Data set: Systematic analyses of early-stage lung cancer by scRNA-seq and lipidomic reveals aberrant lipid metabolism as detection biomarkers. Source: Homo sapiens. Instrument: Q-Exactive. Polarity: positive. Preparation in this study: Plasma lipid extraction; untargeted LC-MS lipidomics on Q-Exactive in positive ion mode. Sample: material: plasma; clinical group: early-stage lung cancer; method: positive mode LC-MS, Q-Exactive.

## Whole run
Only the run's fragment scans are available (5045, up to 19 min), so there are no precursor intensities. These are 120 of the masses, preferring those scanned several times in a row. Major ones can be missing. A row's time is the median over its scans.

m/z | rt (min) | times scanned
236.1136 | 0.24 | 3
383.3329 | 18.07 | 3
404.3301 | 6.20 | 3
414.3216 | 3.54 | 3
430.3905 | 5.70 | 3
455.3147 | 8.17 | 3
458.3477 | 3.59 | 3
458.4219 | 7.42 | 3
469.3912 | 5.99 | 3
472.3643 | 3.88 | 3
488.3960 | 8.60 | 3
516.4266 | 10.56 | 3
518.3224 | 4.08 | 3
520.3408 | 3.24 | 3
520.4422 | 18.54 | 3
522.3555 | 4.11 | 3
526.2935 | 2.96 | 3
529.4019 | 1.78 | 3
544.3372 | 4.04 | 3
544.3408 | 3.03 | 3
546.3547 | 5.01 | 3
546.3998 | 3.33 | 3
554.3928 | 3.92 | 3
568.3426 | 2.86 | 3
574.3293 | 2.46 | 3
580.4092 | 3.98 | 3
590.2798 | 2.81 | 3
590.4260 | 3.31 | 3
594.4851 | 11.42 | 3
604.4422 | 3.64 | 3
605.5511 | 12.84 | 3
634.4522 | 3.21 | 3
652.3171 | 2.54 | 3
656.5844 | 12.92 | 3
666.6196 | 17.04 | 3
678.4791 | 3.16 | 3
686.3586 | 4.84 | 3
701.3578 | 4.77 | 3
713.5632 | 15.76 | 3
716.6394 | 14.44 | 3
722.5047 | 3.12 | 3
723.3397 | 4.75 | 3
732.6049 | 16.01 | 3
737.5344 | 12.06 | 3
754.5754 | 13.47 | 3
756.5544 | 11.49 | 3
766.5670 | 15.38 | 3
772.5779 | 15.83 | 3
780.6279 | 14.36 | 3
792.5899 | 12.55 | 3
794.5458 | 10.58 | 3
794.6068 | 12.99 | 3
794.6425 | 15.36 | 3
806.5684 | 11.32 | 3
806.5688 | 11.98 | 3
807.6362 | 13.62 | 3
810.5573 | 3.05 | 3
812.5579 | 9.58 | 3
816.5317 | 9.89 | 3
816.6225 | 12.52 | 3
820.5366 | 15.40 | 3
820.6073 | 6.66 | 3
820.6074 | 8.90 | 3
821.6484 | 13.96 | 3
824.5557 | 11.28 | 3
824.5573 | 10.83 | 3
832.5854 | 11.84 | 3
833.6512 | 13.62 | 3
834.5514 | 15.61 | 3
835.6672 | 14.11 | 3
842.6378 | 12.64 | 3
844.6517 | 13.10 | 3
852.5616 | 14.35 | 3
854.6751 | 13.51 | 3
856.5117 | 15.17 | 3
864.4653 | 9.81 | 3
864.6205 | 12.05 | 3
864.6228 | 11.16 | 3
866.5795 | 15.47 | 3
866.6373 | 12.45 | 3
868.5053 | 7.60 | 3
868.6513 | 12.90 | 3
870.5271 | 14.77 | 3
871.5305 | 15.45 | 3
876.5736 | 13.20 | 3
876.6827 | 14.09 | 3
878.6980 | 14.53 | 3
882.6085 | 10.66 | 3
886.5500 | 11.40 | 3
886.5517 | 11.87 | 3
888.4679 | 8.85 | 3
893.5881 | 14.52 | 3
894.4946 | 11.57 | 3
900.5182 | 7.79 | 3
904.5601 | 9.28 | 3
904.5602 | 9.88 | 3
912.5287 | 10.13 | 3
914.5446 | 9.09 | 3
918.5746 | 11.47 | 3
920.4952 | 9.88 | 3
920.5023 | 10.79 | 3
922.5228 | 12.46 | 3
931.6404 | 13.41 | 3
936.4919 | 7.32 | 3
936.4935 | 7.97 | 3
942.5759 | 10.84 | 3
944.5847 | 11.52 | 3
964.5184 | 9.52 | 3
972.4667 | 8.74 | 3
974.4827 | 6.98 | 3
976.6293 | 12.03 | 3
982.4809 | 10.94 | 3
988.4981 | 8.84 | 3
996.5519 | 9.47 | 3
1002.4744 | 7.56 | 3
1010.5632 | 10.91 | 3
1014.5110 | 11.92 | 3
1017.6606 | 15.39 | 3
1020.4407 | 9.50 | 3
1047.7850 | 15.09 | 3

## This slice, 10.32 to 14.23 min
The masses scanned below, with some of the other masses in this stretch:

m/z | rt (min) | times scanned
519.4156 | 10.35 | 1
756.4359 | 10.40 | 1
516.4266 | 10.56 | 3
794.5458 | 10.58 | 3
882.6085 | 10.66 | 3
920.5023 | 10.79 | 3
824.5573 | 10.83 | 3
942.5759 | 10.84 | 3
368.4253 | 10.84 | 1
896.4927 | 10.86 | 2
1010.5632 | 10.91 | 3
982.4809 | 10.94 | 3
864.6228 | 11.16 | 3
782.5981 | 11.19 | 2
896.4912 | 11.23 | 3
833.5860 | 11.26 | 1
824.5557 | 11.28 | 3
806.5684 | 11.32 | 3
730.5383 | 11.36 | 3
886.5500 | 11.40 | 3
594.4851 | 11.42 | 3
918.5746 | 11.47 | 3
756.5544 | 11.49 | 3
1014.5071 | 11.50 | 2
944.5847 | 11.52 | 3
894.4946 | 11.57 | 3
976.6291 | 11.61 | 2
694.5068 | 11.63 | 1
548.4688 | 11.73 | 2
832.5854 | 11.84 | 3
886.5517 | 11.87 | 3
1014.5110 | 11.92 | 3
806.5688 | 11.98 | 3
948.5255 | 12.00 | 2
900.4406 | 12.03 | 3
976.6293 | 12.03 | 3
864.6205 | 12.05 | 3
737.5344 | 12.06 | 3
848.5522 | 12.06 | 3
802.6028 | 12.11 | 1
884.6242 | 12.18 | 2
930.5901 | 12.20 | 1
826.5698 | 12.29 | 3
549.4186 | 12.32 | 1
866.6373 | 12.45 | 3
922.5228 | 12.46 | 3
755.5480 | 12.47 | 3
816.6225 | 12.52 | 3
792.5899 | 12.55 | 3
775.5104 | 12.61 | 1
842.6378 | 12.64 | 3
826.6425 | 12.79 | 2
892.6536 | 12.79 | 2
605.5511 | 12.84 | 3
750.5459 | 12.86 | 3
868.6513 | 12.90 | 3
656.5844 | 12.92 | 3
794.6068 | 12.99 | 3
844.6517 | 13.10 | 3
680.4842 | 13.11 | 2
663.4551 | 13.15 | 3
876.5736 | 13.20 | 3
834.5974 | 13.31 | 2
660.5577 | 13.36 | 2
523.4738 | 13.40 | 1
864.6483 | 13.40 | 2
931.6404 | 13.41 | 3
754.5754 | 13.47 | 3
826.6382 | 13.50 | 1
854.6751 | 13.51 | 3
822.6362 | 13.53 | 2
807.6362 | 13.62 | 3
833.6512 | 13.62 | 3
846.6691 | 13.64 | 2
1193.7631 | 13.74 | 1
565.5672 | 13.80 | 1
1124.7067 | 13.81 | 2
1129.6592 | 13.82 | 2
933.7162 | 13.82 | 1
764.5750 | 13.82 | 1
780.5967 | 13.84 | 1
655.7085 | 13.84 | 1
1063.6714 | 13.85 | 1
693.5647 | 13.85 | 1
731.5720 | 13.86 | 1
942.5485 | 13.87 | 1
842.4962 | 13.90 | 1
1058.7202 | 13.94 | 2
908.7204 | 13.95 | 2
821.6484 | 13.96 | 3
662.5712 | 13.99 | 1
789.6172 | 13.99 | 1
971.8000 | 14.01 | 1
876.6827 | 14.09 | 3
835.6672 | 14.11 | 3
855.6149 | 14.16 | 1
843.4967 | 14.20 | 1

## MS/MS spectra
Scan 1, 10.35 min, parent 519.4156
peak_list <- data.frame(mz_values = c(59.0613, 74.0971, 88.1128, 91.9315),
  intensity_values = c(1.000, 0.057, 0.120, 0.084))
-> Candidate ion formulas, none certain: C31H55N2O4+, score 0.65. If right, neutral C31H54N2O4, [M+H]+. Assuming C31H55N2O4+: fragment formulas: 88.1128 C5H14N+, 74.0971 C4H12N+, 59.0613 C2H7N2+.

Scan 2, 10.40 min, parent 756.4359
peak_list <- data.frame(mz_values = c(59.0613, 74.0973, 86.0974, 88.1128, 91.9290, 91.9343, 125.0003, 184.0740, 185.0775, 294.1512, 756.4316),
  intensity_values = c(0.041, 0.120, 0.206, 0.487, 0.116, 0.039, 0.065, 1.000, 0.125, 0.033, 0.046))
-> Fragments with one fitting formula: 88.1128 C5H14N+, 86.0974 C5H12N+, 74.0973 C4H12N+.

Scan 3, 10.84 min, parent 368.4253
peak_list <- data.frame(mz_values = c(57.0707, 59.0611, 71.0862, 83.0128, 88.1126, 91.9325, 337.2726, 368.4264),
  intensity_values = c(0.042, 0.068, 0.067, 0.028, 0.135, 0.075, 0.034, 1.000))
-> Best ion formula, uncertain: C25H54N+. Estimated probability 0.55. Likely class: Organonitrogen compounds.
Ranked candidates: CCCCCCCCCCCCCCCCCCCCNCCC(C)C as [M+H]+ (in silico) 0.06; N-butyl-N-methylicosan-1-amine, CCCCCCCCCCCCCCCCCCCCN(C)CCCC as [M+H]+ 0.05; icosyl-dimethyl-propylazanium, CCCCCCCCCCCCCCCCCCCC[N+](C)(C)CCC as [M]+ 0.04; something else 0.85
Peaks: 57.0707 C4H9+; 71.0862 C5H11+; 88.1126 C5H14N+; 368.4264 precursor

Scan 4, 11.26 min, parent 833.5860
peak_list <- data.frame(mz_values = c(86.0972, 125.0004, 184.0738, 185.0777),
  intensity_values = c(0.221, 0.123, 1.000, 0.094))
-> A weak lead: PC 40:7, C48H82NO8P, [M+H]+. The selected precursor is its M+1 isotope peak. Estimated probability 0.68.

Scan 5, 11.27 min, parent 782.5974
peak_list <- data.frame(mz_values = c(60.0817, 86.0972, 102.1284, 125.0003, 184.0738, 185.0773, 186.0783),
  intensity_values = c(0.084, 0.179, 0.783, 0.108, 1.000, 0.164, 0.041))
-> Fragments with one fitting formula: 102.1284 C6H16N+, 86.0972 C5H12N+, 60.0817 C3H10N+.

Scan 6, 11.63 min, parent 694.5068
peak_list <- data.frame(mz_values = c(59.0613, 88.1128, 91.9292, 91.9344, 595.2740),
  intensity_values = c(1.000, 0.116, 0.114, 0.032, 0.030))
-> Fragments with one fitting formula: 88.1128 C5H14N+, 59.0613 C2H7N2+.

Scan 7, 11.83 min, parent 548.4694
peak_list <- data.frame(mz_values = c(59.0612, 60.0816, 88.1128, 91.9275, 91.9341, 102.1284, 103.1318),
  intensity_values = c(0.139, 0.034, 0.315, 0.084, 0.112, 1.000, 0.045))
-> Fragments with one fitting formula: 102.1284 C6H16N+, 88.1128 C5H14N+, 59.0612 C2H7N2+. Candidate ion formulas, none certain: C34H62NO4+, score 0.46.

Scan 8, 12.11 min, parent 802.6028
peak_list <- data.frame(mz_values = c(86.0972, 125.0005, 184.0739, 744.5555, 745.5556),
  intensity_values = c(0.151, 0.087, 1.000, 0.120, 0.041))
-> A weak lead: PC 36:2;O, C44H84NO9P, [M+H]+. A better scan would help confirm this. Estimated probability 0.68.
Peaks: 86.0972 C5H12N+; 125.0005 C2H6O4P+; 184.0739 C5H15NO4P+; 744.5555 C41H79NO8P+ (C3H6O lost)

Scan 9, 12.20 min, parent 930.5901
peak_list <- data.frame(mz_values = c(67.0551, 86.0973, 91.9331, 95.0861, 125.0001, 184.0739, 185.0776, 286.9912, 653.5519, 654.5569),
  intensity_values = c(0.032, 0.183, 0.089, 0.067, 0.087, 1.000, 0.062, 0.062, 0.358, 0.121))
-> Fragments with one fitting formula: 95.0861 C7H11+, 86.0973 C5H12N+.

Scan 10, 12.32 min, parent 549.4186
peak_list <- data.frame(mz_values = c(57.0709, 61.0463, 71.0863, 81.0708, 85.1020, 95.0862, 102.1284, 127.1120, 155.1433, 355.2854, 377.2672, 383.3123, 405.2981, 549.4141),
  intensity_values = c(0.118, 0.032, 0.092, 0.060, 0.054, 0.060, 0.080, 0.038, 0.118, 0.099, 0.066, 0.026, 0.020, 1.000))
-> Fragments with one fitting formula: 102.1284 C6H16N+, 95.0862 C7H11+, 85.1020 C6H13+, 81.0708 C6H9+, 71.0863 C5H11+, 57.0709 C4H9+.

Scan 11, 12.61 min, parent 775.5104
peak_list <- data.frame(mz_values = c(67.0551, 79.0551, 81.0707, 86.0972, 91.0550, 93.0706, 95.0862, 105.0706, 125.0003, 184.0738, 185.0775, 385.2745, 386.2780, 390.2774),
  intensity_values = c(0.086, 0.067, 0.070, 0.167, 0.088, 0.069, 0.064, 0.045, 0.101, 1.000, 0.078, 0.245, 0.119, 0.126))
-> Fragments with one fitting formula: 95.0862 C7H11+, 93.0706 C7H9+, 91.0550 C7H7+, 86.0972 C5H12N+, 81.0707 C6H9+, 79.0551 C6H7+, 67.0551 C5H7+.

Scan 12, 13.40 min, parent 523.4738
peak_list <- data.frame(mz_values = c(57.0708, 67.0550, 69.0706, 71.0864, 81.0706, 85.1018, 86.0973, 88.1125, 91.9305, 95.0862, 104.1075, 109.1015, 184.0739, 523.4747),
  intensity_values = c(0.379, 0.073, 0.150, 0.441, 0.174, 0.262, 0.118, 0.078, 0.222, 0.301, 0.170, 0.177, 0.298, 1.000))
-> Fragments with one fitting formula: 109.1015 C8H13+, 104.1075 C5H14NO+, 95.0862 C7H11+, 88.1125 C5H14N+, 86.0973 C5H12N+, 85.1018 C6H13+, 81.0706 C6H9+, 71.0864 C5H11+, 69.0706 C5H9+, 67.0550 C5H7+, 57.0708 C4H9+. Commonly read as 104.1075 (choline), though other structures fit.

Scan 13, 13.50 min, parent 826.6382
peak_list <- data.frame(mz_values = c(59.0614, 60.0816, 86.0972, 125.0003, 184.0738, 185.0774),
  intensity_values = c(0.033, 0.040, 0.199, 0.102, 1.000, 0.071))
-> Best ion formula, uncertain: C47H89NO8P+.
Peaks: 86.0972 C5H12N+; 125.0003 C2H6O4P+; 184.0738 C5H15NO4P+

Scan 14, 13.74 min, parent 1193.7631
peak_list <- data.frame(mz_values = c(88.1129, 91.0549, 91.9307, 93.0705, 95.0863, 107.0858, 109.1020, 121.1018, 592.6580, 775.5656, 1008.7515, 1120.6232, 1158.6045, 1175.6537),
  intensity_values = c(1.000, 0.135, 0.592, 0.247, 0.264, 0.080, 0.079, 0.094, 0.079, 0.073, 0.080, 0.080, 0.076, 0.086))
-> Best ion formula, uncertain: C64H109N2O18+. A better scan would help confirm this. Estimated probability 0.72.
Peaks: 88.1129 C5H14N+; 91.0549 C7H7+; 93.0705 C7H9+; 95.0863 C7H11+; 107.0858 C8H11+; 109.1020 C8H13+; 121.1018 C9H13+; 1008.7515 C61H102NO10+ (C3H7NO8 lost)

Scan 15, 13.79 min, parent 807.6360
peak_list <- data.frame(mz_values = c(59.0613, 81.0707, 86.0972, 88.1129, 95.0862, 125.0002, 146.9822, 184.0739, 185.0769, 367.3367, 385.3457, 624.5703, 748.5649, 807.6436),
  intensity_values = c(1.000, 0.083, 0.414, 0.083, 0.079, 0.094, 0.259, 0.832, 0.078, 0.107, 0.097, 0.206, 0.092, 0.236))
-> Likely formula C45H89N2O6P ([M+Na]+, ion C45H89N2NaO6P+). Estimated probability 0.71.
Peaks: 59.0613 C2H7N2+; 81.0707 C6H9+; 86.0972 C5H12N+; 88.1129 C5H14N+; 95.0862 C7H11+; 146.9822 C2H5NaO4P+; 748.5649 C42H80NNaO6P+ (C3H9N lost); 807.6436 precursor

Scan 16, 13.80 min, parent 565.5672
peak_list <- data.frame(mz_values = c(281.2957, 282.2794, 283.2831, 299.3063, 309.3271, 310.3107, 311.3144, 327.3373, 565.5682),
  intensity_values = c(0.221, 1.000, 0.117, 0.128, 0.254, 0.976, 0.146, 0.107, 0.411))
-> [M+H]+ of C36H72N2O2; probably N-[2-(hexadecanoylamino)ethyl]octadecanamide, CCCCCCCCCCCCCCCCCC(=O)NCCNC(=O)CCCCCCCCCCCCCCC or a near isomer. Estimated probability 0.73.
Peaks: 281.2957 C18H37N2+; 282.2794 C18H36NO+; 299.3063 C18H39N2O+; 309.3271 C20H41N2+; 310.3107 C20H40NO+; 327.3373 C20H43N2O+; 565.5682 precursor

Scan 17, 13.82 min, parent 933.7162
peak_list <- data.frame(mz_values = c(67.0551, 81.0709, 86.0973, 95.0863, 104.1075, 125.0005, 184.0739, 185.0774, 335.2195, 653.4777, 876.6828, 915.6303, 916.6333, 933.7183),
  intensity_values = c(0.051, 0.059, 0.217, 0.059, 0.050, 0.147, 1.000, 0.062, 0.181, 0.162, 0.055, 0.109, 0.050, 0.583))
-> Fragments with one fitting formula: 95.0863 C7H11+, 86.0973 C5H12N+, 81.0709 C6H9+, 67.0551 C5H7+.

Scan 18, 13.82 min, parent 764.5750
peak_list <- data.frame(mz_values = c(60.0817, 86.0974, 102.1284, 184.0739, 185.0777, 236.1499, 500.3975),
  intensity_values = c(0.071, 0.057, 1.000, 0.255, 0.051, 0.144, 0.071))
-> Fragments with one fitting formula: 102.1284 C6H16N+, 86.0974 C5H12N+, 60.0817 C3H10N+.

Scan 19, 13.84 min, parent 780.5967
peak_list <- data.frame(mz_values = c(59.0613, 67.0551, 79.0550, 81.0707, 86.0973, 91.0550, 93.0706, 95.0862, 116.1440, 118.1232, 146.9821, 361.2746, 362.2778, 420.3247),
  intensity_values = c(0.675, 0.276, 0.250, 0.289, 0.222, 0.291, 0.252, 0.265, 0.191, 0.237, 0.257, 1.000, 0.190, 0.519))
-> Best ion formula, uncertain: C45H83NO7P+. A better scan would help confirm this. Estimated probability 0.76.
Peaks: 67.0551 C5H7+; 79.0550 C6H7+; 81.0707 C6H9+; 86.0973 C5H12N+; 91.0550 C7H7+; 93.0706 C7H9+; 95.0862 C7H11+; 116.1440 C7H18N+; 118.1232 C6H16NO+; 361.2746 C23H37O3+; 420.3247 C22H47NO4P+

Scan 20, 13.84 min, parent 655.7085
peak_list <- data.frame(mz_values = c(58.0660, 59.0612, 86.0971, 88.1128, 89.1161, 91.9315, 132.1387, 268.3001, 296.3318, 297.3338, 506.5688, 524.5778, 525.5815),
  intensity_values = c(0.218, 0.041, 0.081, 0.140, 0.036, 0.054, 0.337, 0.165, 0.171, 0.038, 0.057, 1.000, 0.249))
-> Fragments with one fitting formula: 132.1387 C7H18NO+, 88.1128 C5H14N+, 86.0971 C5H12N+, 58.0660 C3H8N+.

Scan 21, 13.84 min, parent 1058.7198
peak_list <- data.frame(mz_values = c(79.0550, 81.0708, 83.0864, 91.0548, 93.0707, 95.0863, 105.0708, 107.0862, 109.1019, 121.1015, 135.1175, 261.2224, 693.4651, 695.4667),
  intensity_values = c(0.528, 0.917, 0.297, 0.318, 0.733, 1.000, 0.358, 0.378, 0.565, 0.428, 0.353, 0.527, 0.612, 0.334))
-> Fragments with one fitting formula: 135.1175 C10H15+, 121.1015 C9H13+, 109.1019 C8H13+, 107.0862 C8H11+, 105.0708 C8H9+, 95.0863 C7H11+, 93.0707 C7H9+, 91.0548 C7H7+, 83.0864 C6H11+, 81.0708 C6H9+, 79.0550 C6H7+. Commonly read as 91.0548 (benzyl or tropylium), though other structures fit.

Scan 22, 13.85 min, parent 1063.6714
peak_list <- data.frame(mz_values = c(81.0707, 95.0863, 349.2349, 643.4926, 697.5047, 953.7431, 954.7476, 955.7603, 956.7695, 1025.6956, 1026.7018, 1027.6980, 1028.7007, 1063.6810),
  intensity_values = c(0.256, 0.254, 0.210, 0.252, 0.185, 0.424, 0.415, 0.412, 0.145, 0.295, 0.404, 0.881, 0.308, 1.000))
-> Mass differences fit HCl to 1027.6980. Fragments with one fitting formula: 95.0863 C7H11+, 81.0707 C6H9+.

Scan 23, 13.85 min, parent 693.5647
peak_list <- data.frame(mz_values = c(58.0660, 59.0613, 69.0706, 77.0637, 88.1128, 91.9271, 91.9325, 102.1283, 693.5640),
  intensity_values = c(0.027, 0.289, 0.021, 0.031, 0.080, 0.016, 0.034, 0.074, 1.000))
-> Ion formula C40H78NaO7+; adduct and structure open. This ion alone may not settle the call.

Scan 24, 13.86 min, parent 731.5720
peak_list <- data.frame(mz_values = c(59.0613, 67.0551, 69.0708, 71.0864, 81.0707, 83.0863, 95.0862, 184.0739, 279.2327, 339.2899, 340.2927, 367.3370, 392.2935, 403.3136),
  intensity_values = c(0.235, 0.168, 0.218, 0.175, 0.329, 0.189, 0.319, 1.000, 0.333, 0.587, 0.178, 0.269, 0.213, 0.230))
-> Probably SM 35:2;O3, C40H79N2O7P, as [M+H]+. A better scan would help confirm this. Estimated probability 0.72.
Peaks: 59.0613 C2H7N2+; 67.0551 C5H7+; 69.0708 C5H9+; 71.0864 C5H11+; 81.0707 C6H9+; 83.0863 C6H11+; 95.0862 C7H11+; 184.0739 C5H15NO4P+; 279.2327 C18H31O2+; 339.2899 C21H39O3+; 367.3370 C27H43+; 392.2935 C20H43NO4P+; 403.3136 C21H44N2O3P+

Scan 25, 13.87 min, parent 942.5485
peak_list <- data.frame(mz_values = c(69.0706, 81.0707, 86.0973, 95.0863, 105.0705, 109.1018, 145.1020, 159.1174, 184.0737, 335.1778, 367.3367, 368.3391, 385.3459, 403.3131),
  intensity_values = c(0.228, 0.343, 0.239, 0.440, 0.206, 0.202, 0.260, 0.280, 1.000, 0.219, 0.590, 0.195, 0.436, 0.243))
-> Fragments with one fitting formula: 159.1174 C12H15+, 145.1020 C11H13+, 109.1018 C8H13+, 105.0705 C8H9+, 95.0863 C7H11+, 86.0973 C5H12N+, 81.0707 C6H9+, 69.0706 C5H9+.

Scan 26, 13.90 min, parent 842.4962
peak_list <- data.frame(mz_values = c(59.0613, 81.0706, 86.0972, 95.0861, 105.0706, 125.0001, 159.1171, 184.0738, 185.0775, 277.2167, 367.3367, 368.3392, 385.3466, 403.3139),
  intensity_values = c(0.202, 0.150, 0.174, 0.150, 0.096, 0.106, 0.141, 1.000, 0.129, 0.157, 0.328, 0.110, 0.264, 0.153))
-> Fragments with one fitting formula: 159.1171 C12H15+, 105.0706 C8H9+, 95.0861 C7H11+, 86.0972 C5H12N+, 81.0706 C6H9+, 59.0613 C2H7N2+.

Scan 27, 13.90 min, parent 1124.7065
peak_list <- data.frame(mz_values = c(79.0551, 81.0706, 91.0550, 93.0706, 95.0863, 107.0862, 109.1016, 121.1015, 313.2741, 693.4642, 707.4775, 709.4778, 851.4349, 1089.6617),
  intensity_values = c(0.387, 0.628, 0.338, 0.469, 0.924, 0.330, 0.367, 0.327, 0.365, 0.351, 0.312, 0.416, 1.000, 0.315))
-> Fragments with one fitting formula: 121.1015 C9H13+, 109.1016 C8H13+, 107.0862 C8H11+, 95.0863 C7H11+, 93.0706 C7H9+, 91.0550 C7H7+, 81.0706 C6H9+, 79.0551 C6H7+. Commonly read as 91.0550 (benzyl or tropylium), though other structures fit.

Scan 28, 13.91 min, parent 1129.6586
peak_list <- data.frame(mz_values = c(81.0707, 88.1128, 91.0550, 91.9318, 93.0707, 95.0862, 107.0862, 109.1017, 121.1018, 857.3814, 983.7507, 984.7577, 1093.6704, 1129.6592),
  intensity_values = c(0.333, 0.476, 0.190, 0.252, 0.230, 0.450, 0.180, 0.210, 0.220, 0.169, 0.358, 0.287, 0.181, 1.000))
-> Fragments with one fitting formula: 121.1018 C9H13+, 109.1017 C8H13+, 107.0862 C8H11+, 95.0862 C7H11+, 93.0707 C7H9+, 91.0550 C7H7+, 88.1128 C5H14N+, 81.0707 C6H9+. Commonly read as 91.0550 (benzyl or tropylium), though other structures fit.

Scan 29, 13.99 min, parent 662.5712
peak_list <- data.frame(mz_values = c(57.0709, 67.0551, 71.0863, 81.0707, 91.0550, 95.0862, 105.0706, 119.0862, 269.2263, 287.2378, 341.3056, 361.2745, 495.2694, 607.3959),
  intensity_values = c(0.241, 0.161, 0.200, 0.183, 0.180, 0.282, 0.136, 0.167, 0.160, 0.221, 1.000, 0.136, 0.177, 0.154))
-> Likely formula C41H72O5 ([M+NH4]+, ion C41H76NO5+). Estimated probability 1.00. Likely class: Glycerolipids.
Peaks: 57.0709 C4H9+; 67.0551 C5H7+; 71.0863 C5H11+; 81.0707 C6H9+; 91.0550 C7H7+; 95.0862 C7H11+; 105.0706 C8H9+; 119.0862 C9H11+; 269.2263 C20H29+; 287.2378 C20H31O+; 341.3056 C21H41O3+; 361.2745 C23H37O3+

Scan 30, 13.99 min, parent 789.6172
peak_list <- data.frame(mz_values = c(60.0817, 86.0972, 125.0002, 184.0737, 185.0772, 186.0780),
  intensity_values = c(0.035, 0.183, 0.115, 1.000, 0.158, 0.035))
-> Best ion formula, uncertain: C44H87NO8P+. The selected precursor is its M+1 isotope peak. Estimated probability 0.51.

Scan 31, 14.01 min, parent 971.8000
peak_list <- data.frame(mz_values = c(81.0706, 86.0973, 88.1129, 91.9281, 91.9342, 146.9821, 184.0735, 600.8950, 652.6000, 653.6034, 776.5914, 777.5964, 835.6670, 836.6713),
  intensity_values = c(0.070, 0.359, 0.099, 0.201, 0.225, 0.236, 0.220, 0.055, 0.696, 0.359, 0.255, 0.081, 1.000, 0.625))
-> Best ion formula, uncertain: C59H107N2O8+. This ion alone may not settle the call. Some main peaks are unassigned, so the spectrum may be mixed.

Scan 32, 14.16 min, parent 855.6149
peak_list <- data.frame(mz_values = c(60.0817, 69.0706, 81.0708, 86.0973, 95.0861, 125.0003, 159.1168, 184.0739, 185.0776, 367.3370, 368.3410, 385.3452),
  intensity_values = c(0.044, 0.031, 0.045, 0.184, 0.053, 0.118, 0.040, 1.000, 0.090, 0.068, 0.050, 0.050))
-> Fragments with one fitting formula: 95.0861 C7H11+, 86.0973 C5H12N+.

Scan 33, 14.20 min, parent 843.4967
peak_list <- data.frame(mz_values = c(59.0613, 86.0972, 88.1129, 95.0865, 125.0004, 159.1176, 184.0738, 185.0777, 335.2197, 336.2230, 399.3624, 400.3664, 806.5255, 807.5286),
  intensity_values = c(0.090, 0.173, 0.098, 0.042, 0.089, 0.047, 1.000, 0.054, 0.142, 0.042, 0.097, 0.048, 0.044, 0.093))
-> Fragments with one fitting formula: 88.1129 C5H14N+, 86.0972 C5H12N+, 59.0613 C2H7N2+.

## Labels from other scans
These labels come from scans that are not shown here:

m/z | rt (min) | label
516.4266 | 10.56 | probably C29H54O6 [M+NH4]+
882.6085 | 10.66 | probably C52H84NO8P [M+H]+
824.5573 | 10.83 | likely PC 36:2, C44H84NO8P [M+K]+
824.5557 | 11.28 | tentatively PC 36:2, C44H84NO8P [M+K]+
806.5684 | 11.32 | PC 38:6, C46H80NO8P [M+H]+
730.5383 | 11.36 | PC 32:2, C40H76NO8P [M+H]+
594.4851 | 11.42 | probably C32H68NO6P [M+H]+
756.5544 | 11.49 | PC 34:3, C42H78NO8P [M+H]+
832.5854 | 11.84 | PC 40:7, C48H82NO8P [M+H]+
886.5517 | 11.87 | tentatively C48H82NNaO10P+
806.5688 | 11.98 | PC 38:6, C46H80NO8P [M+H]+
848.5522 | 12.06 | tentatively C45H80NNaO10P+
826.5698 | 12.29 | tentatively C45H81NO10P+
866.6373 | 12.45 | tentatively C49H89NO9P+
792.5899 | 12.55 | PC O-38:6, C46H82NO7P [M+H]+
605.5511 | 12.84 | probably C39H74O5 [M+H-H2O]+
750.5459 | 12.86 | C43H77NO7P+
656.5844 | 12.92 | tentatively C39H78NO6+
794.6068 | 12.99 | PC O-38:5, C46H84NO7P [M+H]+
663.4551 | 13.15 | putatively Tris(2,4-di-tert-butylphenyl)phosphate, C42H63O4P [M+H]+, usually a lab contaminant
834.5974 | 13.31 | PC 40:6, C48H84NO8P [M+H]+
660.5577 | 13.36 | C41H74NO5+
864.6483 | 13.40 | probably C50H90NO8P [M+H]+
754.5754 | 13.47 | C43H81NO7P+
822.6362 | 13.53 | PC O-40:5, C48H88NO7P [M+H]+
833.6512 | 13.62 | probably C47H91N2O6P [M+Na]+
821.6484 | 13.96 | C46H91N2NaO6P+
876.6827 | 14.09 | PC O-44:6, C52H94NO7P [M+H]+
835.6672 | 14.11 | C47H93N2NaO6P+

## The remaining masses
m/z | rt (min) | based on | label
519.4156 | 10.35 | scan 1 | unassigned
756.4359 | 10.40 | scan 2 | unassigned
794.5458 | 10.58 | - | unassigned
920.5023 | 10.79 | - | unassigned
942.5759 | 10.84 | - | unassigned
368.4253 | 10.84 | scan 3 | tentatively C25H54N+
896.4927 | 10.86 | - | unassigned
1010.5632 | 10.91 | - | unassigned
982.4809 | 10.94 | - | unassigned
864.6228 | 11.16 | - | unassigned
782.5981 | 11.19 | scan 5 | unassigned
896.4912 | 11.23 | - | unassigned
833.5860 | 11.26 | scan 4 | perhaps an isotope peak of C48H83NO8P+
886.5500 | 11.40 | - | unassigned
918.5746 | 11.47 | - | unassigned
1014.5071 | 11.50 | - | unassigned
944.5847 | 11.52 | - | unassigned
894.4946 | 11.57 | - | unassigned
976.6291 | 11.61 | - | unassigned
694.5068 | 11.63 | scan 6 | unassigned
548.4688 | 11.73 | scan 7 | unassigned
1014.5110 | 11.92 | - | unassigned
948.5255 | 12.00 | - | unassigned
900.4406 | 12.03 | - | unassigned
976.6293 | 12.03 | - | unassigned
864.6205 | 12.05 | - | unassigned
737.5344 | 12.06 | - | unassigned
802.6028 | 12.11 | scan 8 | tentatively PC 36:2;O, C44H84NO9P [M+H]+
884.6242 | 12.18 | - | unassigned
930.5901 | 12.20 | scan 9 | unassigned
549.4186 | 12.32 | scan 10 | unassigned
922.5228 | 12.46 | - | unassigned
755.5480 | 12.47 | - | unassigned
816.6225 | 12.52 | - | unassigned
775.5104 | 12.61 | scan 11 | unassigned
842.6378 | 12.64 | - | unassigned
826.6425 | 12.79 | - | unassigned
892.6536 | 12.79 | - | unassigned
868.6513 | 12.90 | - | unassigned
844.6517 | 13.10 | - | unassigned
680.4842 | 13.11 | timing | probably [M+NH4]+ of the molecule that gives 663.4551 (putatively Tris(2,4-di-tert-butylphenyl)phosphate), usually a lab contaminant
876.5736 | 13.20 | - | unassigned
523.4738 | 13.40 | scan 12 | unassigned
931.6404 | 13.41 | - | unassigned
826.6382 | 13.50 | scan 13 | tentatively C47H89NO8P+
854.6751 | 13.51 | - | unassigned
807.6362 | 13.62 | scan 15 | probably C45H89N2O6P [M+Na]+
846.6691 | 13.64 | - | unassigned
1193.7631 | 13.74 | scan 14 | tentatively C64H109N2O18+
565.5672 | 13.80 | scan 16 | likely N-[2-(hexadecanoylamino)ethyl]octadecanamide or an isomer, C36H72N2O2 [M+H]+, usually a lab contaminant
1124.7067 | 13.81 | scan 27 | unassigned
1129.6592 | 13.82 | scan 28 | unassigned
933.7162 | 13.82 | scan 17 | unassigned
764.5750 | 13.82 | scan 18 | unassigned
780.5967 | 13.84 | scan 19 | tentatively C45H83NO7P+
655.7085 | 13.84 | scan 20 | unassigned
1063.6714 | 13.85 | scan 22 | unassigned
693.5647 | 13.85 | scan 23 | probably C40H78NaO7+
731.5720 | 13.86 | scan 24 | likely SM 35:2;O3, C40H79N2O7P [M+H]+
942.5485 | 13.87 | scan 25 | unassigned
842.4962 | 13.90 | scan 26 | unassigned
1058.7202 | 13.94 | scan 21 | unassigned
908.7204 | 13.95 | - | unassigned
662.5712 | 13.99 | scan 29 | probably C41H72O5 [M+NH4]+
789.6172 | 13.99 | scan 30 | perhaps an isotope peak of C44H87NO8P+
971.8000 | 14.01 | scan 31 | tentatively C59H107N2O8+ (the spectrum may be mixed)
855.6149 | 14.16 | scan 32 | unassigned
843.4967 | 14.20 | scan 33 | unassigned

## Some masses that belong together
- At 13.15 min, 2 masses probably come from one molecule, putatively Tris(2,4-di-tert-butylphenyl)phosphate (C42H63O4P), usually a lab contaminant: 663.4551 [M+H]+ and 680.4842 [M+NH4]+.